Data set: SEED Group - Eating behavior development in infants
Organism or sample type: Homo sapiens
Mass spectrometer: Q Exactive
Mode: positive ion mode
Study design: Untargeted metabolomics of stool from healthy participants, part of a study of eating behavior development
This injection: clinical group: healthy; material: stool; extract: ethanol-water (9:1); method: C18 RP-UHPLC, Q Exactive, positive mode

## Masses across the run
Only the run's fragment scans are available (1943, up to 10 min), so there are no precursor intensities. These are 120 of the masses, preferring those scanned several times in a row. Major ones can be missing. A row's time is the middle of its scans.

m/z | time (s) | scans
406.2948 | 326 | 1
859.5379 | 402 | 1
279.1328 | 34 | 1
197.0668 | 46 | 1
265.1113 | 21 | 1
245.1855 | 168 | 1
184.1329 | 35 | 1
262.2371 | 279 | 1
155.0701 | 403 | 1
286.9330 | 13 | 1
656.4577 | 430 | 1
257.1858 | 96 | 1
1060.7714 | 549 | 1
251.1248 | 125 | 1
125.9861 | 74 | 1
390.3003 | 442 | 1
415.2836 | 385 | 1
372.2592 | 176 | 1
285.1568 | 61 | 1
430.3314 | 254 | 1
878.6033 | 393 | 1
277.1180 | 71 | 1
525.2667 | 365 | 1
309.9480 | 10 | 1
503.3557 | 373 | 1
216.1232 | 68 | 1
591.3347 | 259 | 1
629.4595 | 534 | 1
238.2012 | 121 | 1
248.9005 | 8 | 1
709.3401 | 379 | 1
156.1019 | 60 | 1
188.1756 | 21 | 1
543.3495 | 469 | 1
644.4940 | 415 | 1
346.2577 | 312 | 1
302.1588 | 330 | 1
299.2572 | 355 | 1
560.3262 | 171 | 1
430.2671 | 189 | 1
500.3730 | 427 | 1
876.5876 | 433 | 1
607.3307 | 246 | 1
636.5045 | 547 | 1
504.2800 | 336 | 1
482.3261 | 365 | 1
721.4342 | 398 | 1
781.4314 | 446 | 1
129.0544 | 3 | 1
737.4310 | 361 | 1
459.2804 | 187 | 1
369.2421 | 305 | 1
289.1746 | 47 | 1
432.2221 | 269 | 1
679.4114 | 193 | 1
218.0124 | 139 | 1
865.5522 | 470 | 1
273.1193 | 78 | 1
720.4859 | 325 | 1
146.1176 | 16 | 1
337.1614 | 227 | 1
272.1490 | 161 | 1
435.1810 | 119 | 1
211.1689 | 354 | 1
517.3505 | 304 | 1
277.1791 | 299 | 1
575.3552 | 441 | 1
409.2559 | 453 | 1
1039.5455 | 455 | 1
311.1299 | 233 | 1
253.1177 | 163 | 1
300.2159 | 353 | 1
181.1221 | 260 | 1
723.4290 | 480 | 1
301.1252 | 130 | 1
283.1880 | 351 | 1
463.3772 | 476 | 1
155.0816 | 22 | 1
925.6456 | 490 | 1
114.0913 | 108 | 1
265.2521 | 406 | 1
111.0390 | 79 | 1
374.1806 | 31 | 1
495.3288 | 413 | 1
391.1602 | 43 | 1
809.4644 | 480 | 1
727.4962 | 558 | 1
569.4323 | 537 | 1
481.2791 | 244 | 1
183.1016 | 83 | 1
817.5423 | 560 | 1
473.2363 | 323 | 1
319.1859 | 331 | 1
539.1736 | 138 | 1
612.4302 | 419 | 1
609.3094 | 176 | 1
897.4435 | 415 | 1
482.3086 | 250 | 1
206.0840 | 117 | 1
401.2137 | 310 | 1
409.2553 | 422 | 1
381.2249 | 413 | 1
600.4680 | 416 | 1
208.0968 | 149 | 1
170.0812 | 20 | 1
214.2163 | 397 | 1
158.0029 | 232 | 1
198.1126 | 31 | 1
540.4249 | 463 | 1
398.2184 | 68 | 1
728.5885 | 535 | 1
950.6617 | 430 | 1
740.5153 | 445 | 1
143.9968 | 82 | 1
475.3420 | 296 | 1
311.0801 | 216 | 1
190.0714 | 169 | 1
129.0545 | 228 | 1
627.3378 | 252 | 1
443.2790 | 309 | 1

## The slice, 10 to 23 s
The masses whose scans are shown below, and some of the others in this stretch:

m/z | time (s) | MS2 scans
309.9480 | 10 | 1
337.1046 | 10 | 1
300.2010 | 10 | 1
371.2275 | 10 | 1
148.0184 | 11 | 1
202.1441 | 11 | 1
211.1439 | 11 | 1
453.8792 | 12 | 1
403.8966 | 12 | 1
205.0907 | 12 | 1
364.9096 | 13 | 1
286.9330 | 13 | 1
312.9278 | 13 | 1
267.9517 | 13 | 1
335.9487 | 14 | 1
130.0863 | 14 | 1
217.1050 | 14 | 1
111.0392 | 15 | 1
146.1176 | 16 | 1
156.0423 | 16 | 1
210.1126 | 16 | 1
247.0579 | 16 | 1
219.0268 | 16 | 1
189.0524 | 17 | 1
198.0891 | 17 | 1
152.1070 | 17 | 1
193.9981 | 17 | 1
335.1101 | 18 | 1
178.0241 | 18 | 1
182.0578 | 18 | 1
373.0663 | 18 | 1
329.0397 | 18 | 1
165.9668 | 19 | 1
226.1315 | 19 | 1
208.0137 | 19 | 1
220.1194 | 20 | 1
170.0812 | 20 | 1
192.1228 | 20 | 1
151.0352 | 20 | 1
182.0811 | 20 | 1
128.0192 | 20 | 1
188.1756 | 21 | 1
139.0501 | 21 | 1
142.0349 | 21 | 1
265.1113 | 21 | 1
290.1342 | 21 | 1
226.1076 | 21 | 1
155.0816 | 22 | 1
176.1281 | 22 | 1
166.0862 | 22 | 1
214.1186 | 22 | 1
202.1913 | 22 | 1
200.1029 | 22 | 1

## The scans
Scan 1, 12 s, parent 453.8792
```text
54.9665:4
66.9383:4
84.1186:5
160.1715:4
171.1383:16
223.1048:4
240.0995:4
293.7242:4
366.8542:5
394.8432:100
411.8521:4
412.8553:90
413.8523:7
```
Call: Reads as inorganic or metal-containing ion.

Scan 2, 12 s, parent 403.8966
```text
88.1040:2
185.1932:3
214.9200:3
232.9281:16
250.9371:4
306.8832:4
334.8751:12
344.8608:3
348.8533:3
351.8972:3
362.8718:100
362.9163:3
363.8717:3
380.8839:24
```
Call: Reads as inorganic or metal-containing ion.

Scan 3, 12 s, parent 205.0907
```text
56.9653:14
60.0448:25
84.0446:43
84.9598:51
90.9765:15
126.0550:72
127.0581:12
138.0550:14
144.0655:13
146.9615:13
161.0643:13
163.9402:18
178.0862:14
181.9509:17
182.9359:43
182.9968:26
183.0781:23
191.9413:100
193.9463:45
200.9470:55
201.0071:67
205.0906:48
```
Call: No confident match or formula.

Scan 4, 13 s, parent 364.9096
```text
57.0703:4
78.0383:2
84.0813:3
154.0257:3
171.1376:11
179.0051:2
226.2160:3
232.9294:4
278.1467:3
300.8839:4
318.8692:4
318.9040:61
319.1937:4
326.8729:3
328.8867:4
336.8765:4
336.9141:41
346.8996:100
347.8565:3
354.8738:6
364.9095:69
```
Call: Reads as inorganic or metal-containing ion.

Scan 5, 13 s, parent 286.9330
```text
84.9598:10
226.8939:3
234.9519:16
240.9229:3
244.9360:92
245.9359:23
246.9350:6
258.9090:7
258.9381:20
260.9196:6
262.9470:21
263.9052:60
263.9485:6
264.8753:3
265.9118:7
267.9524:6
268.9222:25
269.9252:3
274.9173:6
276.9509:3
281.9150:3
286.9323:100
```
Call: Reads as inorganic or metal-containing ion.

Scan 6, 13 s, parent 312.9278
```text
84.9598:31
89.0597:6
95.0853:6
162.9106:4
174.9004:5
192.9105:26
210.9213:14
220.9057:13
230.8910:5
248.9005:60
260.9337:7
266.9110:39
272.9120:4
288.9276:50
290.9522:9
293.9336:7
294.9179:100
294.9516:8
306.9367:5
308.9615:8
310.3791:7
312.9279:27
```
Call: Reads as inorganic or metal-containing ion.

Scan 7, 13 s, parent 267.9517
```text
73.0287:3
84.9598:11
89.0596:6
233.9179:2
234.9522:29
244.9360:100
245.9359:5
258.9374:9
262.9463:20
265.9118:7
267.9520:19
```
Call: Reads as inorganic or metal-containing ion.

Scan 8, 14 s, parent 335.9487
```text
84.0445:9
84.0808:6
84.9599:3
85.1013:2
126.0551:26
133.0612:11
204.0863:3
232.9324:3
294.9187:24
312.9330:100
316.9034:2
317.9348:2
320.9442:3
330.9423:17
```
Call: Reads as inorganic or metal-containing ion. A better scan would help confirm this.

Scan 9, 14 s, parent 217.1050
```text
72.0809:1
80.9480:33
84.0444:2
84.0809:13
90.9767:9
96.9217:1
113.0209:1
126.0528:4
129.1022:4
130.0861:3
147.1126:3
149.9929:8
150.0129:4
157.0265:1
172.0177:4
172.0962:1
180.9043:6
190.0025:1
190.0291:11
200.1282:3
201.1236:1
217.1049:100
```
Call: Reads as inorganic or metal-containing ion. A better scan would help confirm this.

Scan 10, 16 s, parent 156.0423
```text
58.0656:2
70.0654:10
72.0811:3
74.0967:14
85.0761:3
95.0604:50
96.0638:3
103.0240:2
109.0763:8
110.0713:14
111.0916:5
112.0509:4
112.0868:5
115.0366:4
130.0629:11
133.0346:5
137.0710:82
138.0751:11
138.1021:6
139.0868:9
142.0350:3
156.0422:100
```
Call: Ion formula probably C3H11NO4P+. The call may need more than this one scan.

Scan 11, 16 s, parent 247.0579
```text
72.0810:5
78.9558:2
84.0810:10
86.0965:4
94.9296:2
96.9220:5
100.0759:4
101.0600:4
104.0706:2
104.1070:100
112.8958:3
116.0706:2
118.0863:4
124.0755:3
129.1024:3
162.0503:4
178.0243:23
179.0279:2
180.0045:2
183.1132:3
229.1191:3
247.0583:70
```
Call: Fragments with one fitting formula: 84.0810 C5H10N+.

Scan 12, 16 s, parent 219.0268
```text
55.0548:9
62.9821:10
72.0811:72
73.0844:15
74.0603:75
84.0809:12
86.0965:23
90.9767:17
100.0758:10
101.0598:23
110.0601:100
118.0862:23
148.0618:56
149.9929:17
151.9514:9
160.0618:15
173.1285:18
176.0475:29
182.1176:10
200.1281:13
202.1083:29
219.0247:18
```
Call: Fragments with one fitting formula: 74.0603 C3H8NO+.

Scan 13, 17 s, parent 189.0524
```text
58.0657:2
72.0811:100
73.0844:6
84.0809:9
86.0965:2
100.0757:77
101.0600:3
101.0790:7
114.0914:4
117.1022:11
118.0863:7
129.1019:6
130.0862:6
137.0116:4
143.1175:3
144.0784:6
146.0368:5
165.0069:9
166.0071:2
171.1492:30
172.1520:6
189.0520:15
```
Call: Fragments with one fitting formula: 84.0809 C5H10N+, 72.0811 C4H10N+.

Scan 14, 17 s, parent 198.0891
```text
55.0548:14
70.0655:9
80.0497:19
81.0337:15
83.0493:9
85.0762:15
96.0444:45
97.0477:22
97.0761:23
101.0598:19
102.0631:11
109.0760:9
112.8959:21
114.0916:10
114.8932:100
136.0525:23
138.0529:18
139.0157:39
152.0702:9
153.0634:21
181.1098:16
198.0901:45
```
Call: Ion formula C8H17KNO2+; adduct and structure open. Another ion of the same compound would help confirm this.

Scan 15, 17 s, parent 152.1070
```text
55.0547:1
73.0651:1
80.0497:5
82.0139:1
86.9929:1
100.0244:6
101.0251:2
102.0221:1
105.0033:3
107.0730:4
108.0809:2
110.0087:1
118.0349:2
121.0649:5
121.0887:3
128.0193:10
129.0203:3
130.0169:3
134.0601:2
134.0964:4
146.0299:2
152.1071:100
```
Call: Likely formula C9H13NO ([M+H]+, ion C9H14NO+).

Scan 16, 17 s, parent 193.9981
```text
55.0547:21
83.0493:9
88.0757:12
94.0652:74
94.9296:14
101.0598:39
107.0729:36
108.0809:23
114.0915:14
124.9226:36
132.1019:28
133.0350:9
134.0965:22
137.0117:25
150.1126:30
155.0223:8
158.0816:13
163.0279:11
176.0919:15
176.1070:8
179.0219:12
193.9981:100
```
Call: Not annotated.

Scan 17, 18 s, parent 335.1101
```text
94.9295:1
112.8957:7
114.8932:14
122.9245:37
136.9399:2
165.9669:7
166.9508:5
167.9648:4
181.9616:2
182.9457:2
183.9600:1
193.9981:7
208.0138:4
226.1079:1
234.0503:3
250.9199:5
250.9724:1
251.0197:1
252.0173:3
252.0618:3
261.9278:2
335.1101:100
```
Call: Ion formula probably C15H20NaO7+. Another ion of the same compound would help confirm this.

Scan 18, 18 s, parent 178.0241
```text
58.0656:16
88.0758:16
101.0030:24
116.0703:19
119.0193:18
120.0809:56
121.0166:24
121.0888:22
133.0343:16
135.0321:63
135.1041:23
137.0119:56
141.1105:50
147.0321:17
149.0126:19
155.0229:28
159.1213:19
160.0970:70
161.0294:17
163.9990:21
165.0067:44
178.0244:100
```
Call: Unknown.

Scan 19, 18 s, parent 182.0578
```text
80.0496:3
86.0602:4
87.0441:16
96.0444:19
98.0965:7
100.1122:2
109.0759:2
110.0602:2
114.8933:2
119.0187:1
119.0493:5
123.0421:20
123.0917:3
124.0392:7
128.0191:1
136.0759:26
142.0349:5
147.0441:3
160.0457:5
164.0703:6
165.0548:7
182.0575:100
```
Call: Ion formula probably C7H13KNO2+. Another ion of the same compound would help confirm this.

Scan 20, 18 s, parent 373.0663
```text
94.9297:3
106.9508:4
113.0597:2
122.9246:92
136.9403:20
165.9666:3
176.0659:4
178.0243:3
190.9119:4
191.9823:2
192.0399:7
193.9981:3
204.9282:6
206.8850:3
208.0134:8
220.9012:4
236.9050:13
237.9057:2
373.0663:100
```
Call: Reads as inorganic or metal-containing ion.

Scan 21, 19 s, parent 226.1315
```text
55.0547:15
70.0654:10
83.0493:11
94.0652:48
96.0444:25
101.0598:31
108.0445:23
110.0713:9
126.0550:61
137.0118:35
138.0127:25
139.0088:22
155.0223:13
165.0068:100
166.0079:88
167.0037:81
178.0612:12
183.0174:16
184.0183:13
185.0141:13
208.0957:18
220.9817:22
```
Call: Ion formula probably C9H21KN3O+. Another ion of the same compound would help confirm this.

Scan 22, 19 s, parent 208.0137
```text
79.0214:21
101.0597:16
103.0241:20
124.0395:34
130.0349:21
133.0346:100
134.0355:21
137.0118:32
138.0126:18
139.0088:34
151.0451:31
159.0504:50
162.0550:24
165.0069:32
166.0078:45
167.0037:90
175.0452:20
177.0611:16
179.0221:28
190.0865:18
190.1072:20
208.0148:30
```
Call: Reads as inorganic or metal-containing ion. A better scan would help confirm this.

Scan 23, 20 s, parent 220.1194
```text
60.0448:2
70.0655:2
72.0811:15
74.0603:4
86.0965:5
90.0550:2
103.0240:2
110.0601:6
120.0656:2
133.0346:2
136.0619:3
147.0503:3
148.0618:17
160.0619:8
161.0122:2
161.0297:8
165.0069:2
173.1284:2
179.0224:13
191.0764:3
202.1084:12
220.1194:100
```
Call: Ion formula probably C10H14N5O+. Likely class: Imidazopyrimidines.
Possible structures for C10H13N5O [M+H]+ (probability):
Zeatin, CC(=CCNc1nc[nH]c2ncnc1-2)CO (0.35)
CC1(CCc2nc(N)c3[nH]cnc3n2)CO1 (in silico) (0.03)
none of these (0.62)
Annotated peaks:
60.0448 C2H6NO+
70.0655 C4H8N+
72.0811 C4H10N+
74.0603 C3H8NO+
110.0601 C6H8NO+
136.0619 C5H6N5+
148.0618 C6H6N5+
160.0619 C7H6N5+
202.1084 C10H12N5+
220.1194 C10H14N5O+ (precursor)

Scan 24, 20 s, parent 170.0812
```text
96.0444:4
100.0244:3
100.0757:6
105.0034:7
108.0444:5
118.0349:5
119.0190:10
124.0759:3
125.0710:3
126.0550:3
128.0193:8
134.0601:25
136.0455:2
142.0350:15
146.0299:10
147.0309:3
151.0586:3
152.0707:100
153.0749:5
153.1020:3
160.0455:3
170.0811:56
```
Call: Likely formula C8H11NO3 ([M+H]+, ion C8H12NO3+). A better scan would help confirm this.
Annotated peaks:
96.0444 C5H6NO+
100.0757 C5H10NO+
108.0444 C6H6NO+
134.0601 C8H8NO+
152.0707 C8H10NO2+
170.0811 C8H12NO3+ (precursor)

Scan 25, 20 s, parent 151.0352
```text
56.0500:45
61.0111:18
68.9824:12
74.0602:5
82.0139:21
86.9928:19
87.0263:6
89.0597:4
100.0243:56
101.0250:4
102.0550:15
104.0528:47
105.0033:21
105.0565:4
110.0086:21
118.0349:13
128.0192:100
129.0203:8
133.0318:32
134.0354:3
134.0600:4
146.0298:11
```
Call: Reads as magnesium adduct ion (MgC5H7N2O2+). A better scan would help confirm this.

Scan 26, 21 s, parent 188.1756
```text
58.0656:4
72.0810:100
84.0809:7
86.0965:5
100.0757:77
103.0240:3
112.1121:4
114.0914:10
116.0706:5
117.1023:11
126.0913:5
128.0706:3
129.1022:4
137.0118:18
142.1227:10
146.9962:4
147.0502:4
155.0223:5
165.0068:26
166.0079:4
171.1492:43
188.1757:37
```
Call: Tentative: N1-Acetylspermidine (C9H21N3O, [M+H]+), CC(=O)NCCCNCCCCN, or a close isomer. (Organic acids and derivatives / Carboximidic acids and derivatives).
Annotated peaks:
58.0656 C3H8N+
72.0810 C4H10N+
84.0809 C5H10N+
86.0965 C5H12N+
100.0757 C5H10NO+
112.1121 C7H14N+
114.0914 C6H12NO+
117.1023 C5H13N2O+
129.1022 C6H13N2O+
171.1492 C9H19N2O+
188.1757 C9H22N3O+ (precursor)

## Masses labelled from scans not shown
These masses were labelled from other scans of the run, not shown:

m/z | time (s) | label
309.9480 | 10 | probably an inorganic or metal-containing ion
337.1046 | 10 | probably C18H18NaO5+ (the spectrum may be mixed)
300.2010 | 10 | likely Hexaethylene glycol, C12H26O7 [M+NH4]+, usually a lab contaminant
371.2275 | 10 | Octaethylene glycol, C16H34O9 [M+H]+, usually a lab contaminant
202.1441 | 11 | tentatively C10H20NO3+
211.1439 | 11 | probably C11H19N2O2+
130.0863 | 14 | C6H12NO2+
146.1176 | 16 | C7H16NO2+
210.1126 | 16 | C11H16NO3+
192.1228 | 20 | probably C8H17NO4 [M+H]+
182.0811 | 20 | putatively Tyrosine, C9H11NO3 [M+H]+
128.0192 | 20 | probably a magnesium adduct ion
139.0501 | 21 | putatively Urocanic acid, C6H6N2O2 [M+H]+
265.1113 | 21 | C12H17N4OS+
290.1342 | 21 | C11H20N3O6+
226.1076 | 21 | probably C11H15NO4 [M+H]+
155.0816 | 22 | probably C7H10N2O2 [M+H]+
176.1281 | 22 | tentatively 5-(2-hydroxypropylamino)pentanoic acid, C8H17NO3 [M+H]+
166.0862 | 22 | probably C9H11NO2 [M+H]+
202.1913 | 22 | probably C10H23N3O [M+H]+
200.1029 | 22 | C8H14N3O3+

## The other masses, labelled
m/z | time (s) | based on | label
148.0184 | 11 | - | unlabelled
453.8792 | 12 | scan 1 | probably an inorganic or metal-containing ion
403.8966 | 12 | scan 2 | probably an inorganic or metal-containing ion
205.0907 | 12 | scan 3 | unlabelled
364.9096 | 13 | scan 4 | probably an inorganic or metal-containing ion
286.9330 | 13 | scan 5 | probably an inorganic or metal-containing ion
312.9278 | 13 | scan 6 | probably an inorganic or metal-containing ion
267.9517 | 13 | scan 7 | probably an inorganic or metal-containing ion
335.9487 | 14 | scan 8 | probably an inorganic or metal-containing ion
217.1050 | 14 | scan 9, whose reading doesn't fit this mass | unlabelled
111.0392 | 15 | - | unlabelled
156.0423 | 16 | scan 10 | tentatively C3H11NO4P+
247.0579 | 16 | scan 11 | unlabelled
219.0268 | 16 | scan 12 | unlabelled
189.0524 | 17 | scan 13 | unlabelled
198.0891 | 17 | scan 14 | probably C8H17KNO2+
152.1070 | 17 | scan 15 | probably C9H13NO [M+H]+
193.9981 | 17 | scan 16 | unlabelled
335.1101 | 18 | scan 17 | tentatively C15H20NaO7+
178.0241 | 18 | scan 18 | unlabelled
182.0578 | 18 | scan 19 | tentatively C7H13KNO2+
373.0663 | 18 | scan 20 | probably an inorganic or metal-containing ion
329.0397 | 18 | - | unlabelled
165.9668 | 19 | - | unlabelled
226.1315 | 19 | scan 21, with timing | probably [M+K]+ of the molecule that gives 188.1756 (tentatively N1-Acetylspermidine or an isomer)
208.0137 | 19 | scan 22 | probably an inorganic or metal-containing ion
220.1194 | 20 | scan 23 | tentatively C10H14N5O+
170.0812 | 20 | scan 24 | probably C8H11NO3 [M+H]+
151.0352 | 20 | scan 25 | probably a magnesium adduct ion
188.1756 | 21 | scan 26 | tentatively N1-Acetylspermidine or an isomer, C9H21N3O [M+H]+
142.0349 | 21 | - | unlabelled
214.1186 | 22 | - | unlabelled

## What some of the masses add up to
- At 21 s, 2 masses probably come from one molecule, tentatively N1-Acetylspermidine or an isomer (C9H21N3O): 188.1756 [M+H]+ and 226.1315 [M+K]+.